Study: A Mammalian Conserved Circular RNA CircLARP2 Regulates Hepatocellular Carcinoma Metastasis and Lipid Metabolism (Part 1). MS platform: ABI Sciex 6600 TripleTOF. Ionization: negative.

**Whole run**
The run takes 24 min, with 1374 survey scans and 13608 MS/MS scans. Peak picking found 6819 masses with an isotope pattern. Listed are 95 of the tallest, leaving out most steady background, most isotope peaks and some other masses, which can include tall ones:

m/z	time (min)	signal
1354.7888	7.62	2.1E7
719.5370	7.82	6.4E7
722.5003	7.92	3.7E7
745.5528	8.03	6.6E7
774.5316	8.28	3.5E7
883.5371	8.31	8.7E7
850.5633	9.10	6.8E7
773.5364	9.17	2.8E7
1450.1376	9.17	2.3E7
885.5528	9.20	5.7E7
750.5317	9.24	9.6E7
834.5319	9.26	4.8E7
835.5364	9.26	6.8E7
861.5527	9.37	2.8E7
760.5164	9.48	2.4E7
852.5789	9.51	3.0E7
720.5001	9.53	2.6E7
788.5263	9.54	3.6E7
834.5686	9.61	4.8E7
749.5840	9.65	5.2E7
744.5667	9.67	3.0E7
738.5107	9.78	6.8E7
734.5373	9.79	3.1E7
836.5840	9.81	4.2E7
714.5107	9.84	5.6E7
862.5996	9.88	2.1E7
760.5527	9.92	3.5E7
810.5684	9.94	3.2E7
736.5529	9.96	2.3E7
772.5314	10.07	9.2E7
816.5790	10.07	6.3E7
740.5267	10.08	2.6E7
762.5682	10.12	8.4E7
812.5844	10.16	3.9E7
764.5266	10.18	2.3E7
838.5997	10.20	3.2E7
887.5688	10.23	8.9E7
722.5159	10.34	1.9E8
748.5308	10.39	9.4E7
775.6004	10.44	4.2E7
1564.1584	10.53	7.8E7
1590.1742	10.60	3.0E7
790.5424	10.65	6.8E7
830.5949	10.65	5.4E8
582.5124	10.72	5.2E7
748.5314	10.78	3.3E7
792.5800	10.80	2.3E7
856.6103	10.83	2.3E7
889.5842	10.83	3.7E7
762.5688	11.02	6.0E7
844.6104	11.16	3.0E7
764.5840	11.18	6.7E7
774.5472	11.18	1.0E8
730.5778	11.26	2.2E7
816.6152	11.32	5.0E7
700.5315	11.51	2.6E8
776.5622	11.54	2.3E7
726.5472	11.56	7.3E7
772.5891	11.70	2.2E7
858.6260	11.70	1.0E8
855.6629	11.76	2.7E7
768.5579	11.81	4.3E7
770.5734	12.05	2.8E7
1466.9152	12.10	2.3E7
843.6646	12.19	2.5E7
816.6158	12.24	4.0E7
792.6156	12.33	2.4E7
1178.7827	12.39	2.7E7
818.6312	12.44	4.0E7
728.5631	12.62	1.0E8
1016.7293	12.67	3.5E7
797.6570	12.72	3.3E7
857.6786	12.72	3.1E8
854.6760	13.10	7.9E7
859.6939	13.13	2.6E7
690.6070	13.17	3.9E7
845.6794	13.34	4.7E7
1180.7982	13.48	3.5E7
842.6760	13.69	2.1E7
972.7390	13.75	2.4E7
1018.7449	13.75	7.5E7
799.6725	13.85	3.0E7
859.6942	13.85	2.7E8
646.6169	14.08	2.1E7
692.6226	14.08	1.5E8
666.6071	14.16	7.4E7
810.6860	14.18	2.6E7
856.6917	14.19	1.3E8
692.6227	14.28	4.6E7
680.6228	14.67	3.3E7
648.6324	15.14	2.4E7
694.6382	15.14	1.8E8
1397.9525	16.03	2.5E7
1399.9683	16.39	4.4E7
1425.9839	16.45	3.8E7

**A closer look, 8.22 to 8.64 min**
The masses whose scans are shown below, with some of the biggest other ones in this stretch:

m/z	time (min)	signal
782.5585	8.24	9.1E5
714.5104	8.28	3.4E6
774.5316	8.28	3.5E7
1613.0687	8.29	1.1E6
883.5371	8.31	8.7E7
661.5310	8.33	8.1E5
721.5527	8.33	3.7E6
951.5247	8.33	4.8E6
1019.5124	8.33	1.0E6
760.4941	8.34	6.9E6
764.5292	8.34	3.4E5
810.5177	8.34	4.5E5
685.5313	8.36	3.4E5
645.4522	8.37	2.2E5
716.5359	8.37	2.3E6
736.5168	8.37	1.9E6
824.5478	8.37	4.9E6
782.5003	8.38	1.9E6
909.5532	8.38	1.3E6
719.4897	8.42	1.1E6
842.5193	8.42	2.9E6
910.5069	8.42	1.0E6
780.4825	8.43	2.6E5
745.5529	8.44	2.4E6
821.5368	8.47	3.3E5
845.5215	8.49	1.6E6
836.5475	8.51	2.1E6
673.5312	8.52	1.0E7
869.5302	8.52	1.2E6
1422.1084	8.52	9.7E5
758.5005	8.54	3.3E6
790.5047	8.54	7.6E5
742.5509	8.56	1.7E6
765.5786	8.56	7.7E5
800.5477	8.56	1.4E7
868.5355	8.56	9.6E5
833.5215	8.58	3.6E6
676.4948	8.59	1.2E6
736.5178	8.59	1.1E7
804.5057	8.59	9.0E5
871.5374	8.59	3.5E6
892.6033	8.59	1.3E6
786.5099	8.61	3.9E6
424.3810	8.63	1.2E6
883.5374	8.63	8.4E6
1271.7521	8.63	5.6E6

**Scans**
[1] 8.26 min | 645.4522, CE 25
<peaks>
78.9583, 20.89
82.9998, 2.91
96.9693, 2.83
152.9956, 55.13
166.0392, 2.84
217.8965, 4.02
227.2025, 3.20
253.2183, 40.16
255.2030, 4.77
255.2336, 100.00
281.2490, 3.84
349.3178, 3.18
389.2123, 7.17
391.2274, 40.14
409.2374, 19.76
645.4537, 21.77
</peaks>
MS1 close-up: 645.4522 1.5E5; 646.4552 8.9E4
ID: Level 3: PA 16:0_16:1 | C35H67O8P | [M-H]-.

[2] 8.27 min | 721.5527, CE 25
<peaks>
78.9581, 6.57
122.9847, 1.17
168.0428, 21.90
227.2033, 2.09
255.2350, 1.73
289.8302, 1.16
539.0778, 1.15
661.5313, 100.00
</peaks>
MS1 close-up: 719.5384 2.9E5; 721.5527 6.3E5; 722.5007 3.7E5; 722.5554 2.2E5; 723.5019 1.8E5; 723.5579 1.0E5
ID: Peaks explained: 661.5313 C36H74N2O6P-, 168.0428 C4H11NO4P-. sphingomyelin; SM 32:0;O2; C37H77N2O6P; [M+HCOO]-.

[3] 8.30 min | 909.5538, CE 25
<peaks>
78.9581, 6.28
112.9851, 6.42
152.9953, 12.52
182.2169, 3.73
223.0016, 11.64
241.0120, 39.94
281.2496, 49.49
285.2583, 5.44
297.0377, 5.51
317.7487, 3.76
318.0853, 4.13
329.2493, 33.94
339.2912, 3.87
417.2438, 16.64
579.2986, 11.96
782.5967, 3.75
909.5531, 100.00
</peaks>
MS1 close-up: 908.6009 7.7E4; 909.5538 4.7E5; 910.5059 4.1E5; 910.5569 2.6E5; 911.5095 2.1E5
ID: Fragment formulas: 281.2496 C18H33O2-, 241.0120 C6H10O8P-. The fragments point to phosphatidylinositol: PI 18:1_22:5, C49H83O13P, [M-H]-.

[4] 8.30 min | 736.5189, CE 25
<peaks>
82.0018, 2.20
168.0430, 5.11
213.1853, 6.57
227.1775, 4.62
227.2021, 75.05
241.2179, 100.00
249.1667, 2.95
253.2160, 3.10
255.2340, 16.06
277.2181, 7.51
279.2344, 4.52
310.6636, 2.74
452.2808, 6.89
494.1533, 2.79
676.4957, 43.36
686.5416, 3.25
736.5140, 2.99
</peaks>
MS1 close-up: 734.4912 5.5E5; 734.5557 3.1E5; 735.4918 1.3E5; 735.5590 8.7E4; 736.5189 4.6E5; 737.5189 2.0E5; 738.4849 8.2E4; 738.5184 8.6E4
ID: Assigned product ions: 676.4957 C36H71NO8P-, 452.2808 C21H43NO7P-, 277.2181 C18H29O2-, 255.2340 C16H31O2-, 241.2179 C15H29O2-, 227.2021 C14H27O2-. Level 3: PC 14:0_15:0 | C37H74NO8P | [M+HCOO]-.

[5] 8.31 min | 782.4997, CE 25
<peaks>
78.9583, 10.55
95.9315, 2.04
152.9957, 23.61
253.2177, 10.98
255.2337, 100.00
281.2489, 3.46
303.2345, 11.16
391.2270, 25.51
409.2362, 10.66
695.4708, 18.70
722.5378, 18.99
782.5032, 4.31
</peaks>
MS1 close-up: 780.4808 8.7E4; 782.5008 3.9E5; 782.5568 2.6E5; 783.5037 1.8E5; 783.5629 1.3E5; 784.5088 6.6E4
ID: Assigned ions: 391.2270 C19H36O6P-, 303.2345 C20H31O2-, 255.2337 C16H31O2-, 152.9957 C3H6O5P-. Fragments are those of a phosphatidylserine. Mass fits PS 16:0_20:4, C42H74NO10P, as [M-H]-. Double-bond positions are not determined.

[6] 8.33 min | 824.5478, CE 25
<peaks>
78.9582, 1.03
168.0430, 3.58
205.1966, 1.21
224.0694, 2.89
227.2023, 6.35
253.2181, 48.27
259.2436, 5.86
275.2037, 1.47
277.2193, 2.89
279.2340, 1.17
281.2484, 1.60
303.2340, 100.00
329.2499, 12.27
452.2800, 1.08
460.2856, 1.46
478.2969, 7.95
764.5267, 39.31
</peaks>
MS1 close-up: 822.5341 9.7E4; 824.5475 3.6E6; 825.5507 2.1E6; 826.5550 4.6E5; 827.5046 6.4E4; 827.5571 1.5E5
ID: Assigned ions: 764.5267 C43H75NO8P-, 329.2499 C22H33O2-, 303.2340 C20H31O2-, 259.2436 C19H31-, 253.2181 C16H29O2-, 227.2023 C14H27O2-. PC 16:1_20:4, C44H78NO8P, [M+HCOO]-; phosphatidylcholine by its class-specific fragments.

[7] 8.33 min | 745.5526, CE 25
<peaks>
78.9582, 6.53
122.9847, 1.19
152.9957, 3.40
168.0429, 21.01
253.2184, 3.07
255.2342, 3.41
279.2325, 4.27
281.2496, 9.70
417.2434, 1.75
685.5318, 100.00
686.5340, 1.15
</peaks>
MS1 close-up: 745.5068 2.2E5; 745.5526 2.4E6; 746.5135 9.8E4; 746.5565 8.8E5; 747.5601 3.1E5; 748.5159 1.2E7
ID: Peaks explained: 685.5318 C38H74N2O6P-, 168.0429 C4H11NO4P-. Fragments are those of a sphingomyelin. Mass fits SM 34:2;O2, C39H77N2O6P, as [M+HCOO]-.

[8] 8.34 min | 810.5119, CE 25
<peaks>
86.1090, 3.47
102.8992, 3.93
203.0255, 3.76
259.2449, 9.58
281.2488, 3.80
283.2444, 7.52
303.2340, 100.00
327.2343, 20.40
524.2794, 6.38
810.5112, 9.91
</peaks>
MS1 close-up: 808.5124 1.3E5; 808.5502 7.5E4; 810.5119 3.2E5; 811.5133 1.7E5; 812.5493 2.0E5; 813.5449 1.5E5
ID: Fragment formulas: 524.2794 C27H43NO7P-, 327.2343 C22H31O2-, 303.2340 C20H31O2-, 283.2444 C21H31-, 259.2449 C19H31-. Ion C47H73NO8P-, likely [M-H]- of C47H74NO8P; structure open. Likely class: Glycerophospholipids.

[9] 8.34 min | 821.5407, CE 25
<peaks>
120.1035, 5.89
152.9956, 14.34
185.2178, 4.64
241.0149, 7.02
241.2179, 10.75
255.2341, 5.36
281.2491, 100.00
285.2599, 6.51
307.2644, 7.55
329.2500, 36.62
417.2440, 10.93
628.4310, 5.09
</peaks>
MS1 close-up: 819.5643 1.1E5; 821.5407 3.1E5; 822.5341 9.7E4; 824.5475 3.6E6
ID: Assigned product ions: 329.2500 C22H33O2-, 281.2491 C18H33O2-, 152.9956 C3H6O5P-. Composition C46H78O10P-; not identified further. Likely class: Glycerophospholipids.

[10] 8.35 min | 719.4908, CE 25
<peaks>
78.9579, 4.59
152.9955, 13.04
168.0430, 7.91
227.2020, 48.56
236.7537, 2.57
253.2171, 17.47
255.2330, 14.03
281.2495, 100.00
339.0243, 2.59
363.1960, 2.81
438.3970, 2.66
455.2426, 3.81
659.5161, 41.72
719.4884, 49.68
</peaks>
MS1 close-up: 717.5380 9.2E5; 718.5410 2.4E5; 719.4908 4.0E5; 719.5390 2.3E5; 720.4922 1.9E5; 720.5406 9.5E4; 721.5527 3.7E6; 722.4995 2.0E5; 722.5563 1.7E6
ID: Peaks explained: 281.2495 C18H33O2-, 255.2330 C16H31O2-, 253.2171 C16H29O2-, 227.2020 C14H27O2-. [M-H]- of PG 14:0_18:1, C38H73O10P (rule-based lipid annotation).

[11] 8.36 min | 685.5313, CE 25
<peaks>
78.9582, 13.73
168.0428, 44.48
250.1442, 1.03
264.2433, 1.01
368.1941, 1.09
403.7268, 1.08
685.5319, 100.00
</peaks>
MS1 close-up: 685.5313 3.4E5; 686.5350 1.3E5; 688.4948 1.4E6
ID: Best ion formula, uncertain: C38H74N2O6P-.

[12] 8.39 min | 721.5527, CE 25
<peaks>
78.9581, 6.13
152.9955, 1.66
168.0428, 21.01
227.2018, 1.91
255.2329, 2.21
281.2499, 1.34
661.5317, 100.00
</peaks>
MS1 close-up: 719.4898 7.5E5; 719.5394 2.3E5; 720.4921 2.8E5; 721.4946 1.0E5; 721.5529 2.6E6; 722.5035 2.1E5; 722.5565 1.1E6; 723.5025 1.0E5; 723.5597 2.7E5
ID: Peaks explained: 661.5317 C36H74N2O6P-, 168.0428 C4H11NO4P-. Fragments are those of a sphingomyelin. Mass fits SM 32:0;O2, C37H77N2O6P, as [M+HCOO]-.

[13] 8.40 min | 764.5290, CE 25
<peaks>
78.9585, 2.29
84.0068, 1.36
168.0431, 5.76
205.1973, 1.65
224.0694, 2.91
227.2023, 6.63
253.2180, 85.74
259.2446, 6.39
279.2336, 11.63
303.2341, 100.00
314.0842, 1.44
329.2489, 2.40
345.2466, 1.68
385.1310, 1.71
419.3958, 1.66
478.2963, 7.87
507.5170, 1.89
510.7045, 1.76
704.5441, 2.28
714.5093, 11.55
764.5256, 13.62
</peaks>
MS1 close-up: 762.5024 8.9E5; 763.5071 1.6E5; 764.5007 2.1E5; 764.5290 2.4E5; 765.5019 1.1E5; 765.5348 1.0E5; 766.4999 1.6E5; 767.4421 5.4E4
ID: Elutes with scan 6, which has this ion among its fragments, so it may be a piece broken off in the ion source. Without that clue: Assigned product ions: 303.2341 C20H31O2-, 279.2336 C18H31O2-, 253.2180 C16H29O2-. Composition C43H75NO8P-; not identified further. Likely class: Glycerophospholipids.

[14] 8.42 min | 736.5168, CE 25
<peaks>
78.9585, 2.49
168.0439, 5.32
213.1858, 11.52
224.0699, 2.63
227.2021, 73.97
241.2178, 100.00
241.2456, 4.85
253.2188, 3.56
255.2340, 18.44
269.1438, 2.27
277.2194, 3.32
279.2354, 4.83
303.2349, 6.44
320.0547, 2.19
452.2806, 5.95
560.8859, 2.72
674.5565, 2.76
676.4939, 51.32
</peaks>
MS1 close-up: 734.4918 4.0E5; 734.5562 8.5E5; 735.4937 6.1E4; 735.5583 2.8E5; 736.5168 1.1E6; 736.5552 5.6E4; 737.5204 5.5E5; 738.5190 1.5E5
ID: Assigned product ions: 676.4939 C36H71NO8P-, 303.2349 C20H31O2-, 255.2340 C16H31O2-, 241.2178 C15H29O2-, 227.2021 C14H27O2-, 213.1858 C13H25O2-. phosphatidylcholine; PC 14:0_15:0; C37H74NO8P; [M+HCOO]-.

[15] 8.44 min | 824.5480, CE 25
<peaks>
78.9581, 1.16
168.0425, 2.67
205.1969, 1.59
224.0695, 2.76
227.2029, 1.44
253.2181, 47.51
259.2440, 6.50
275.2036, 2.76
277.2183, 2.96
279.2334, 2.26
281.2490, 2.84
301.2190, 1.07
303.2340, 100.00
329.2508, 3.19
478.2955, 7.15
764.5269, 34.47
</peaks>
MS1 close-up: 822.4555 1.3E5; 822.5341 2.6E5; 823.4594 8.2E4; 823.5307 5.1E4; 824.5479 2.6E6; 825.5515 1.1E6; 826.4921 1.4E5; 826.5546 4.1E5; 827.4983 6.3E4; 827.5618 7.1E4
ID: Assigned ions: 764.5269 C43H75NO8P-, 303.2340 C20H31O2-, 253.2181 C16H29O2-. PC 16:1_20:4, C44H78NO8P, [M+HCOO]-; phosphatidylcholine by its class-specific fragments.

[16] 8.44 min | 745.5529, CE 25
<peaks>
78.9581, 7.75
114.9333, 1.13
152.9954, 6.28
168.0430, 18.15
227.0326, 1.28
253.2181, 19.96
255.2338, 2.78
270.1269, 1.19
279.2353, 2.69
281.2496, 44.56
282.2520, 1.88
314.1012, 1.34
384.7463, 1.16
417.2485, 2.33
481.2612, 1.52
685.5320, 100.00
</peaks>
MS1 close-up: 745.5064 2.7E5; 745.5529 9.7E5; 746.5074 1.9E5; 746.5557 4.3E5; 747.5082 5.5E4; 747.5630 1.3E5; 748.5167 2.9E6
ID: Assigned product ions: 685.5320 C38H74N2O6P-, 281.2496 C18H33O2-, 253.2181 C16H29O2-. Fragments are those of a sphingomyelin. Mass fits SM 34:2;O2, C39H77N2O6P, as [M+HCOO]-. Only the total of carbons and double bonds is known.

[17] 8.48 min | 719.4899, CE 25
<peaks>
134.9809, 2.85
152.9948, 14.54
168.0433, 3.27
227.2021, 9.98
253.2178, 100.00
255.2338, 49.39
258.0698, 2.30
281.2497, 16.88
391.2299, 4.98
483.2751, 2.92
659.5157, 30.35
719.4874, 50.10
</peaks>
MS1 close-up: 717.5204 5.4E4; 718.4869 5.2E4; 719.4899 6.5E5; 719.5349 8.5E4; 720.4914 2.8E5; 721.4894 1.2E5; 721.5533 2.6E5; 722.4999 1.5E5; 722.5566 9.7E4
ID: Assigned ions: 281.2497 C18H33O2-, 255.2338 C16H31O2-, 253.2178 C16H29O2-. [M-H]- of PG 16:0_16:1, C38H73O10P (rule-based lipid annotation).

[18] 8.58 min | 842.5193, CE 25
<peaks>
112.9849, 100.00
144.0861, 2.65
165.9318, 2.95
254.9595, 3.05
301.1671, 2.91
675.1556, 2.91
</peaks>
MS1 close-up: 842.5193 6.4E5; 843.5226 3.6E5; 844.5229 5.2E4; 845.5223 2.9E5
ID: Composition C42H78NNaO12P-; not identified further. Another ion of the same compound would help confirm this.

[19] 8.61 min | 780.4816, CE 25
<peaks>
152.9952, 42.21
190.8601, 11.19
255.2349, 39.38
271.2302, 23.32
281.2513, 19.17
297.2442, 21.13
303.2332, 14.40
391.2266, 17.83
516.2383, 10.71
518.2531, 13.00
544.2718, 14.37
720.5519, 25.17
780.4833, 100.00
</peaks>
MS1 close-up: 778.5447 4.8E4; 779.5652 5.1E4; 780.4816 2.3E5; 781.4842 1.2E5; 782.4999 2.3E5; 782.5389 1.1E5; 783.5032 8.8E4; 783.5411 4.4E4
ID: Best ion formula, uncertain: C40H72NNaO10P-. Another ion of the same compound would help confirm this.

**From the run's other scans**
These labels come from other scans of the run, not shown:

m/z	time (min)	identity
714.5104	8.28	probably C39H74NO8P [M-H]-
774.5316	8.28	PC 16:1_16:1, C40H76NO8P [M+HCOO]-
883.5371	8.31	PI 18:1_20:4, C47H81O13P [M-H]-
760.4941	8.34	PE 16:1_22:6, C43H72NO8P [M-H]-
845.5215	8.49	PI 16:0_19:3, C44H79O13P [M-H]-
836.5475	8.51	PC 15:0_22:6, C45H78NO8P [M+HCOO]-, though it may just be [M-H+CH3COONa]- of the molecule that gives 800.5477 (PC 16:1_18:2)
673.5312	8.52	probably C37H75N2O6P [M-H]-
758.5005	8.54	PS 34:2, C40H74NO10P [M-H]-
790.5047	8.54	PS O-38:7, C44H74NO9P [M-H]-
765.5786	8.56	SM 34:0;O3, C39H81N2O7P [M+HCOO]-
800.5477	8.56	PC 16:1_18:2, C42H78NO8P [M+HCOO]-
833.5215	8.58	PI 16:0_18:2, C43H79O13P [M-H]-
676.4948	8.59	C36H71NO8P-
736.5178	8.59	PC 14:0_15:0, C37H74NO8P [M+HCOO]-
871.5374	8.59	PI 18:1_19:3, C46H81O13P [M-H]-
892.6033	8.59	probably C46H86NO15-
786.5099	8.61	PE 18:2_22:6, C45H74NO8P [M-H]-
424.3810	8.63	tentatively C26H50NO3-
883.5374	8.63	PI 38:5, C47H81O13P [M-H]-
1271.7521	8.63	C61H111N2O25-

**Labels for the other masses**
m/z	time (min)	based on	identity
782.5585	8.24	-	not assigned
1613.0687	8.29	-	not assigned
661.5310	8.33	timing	probably an in-source fragment of the molecule that gives 721.5527 (SM 32:0;O2)
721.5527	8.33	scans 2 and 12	SM 32:0;O2, C37H77N2O6P [M+HCOO]-
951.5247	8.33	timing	probably [M-H+HCOONa]- of the molecule that gives 883.5371 (PI 18:1_20:4)
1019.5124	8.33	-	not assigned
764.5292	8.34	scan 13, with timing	C43H75NO8P-, probably an in-source fragment of the molecule that gives 824.5478 (PC 16:1_20:4)
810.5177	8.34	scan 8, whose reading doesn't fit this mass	not assigned
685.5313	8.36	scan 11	tentatively C38H74N2O6P-
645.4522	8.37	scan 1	PA 16:0_16:1, C35H67O8P [M-H]-
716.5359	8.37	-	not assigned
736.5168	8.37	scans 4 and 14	PC 14:0_15:0, C37H74NO8P [M+HCOO]-
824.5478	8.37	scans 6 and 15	PC 16:1_20:4, C44H78NO8P [M+HCOO]-
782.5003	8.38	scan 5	PS 16:0_20:4, C42H74NO10P [M-H]-
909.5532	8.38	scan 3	PI 18:1_22:5, C49H83O13P [M-H]-
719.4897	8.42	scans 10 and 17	PG 14:0_18:1 or its isomer BMP, C38H73O10P [M-H]-
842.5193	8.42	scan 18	probably C42H78NNaO12P-
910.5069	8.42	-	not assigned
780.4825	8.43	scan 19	tentatively C40H72NNaO10P-
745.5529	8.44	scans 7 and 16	SM 34:2;O2, C39H77N2O6P [M+HCOO]-
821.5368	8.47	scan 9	C46H78O10P-
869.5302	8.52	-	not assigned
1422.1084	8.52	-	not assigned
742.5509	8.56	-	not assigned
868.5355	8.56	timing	probably [M+HCOO+HCOONa]- of the molecule that gives 800.5477 (PC 16:1_18:2)
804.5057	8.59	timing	probably [M+HCOO+HCOONa]- of the molecule that gives 736.5178 (PC 14:0_15:0)

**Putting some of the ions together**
- At 8.31 min, 2 masses probably come from one molecule, PI 18:1_20:4 (C47H81O13P): 883.5371 [M-H]- and 951.5247 [M-H+HCOONa]-.
- At 8.33 min, 2 masses probably come from one molecule, SM 32:0;O2 (C37H77N2O6P): 721.5527 [M+HCOO]- and 661.5310 fragment.
- At 8.37 min, 2 masses probably come from one molecule, PC 16:1_20:4 (C44H78NO8P): 824.5478 [M+HCOO]- and 764.5292 fragment.
- At 8.56 min, 2 masses probably come from one molecule, PC 16:1_18:2 (C42H78NO8P): 800.5477 [M+HCOO]- and 868.5355 [M+HCOO+HCOONa]-.
- At 8.59 min, 2 masses probably come from one molecule, PC 14:0_15:0 (C37H74NO8P): 736.5178 [M+HCOO]- and 804.5057 [M+HCOO+HCOONa]-.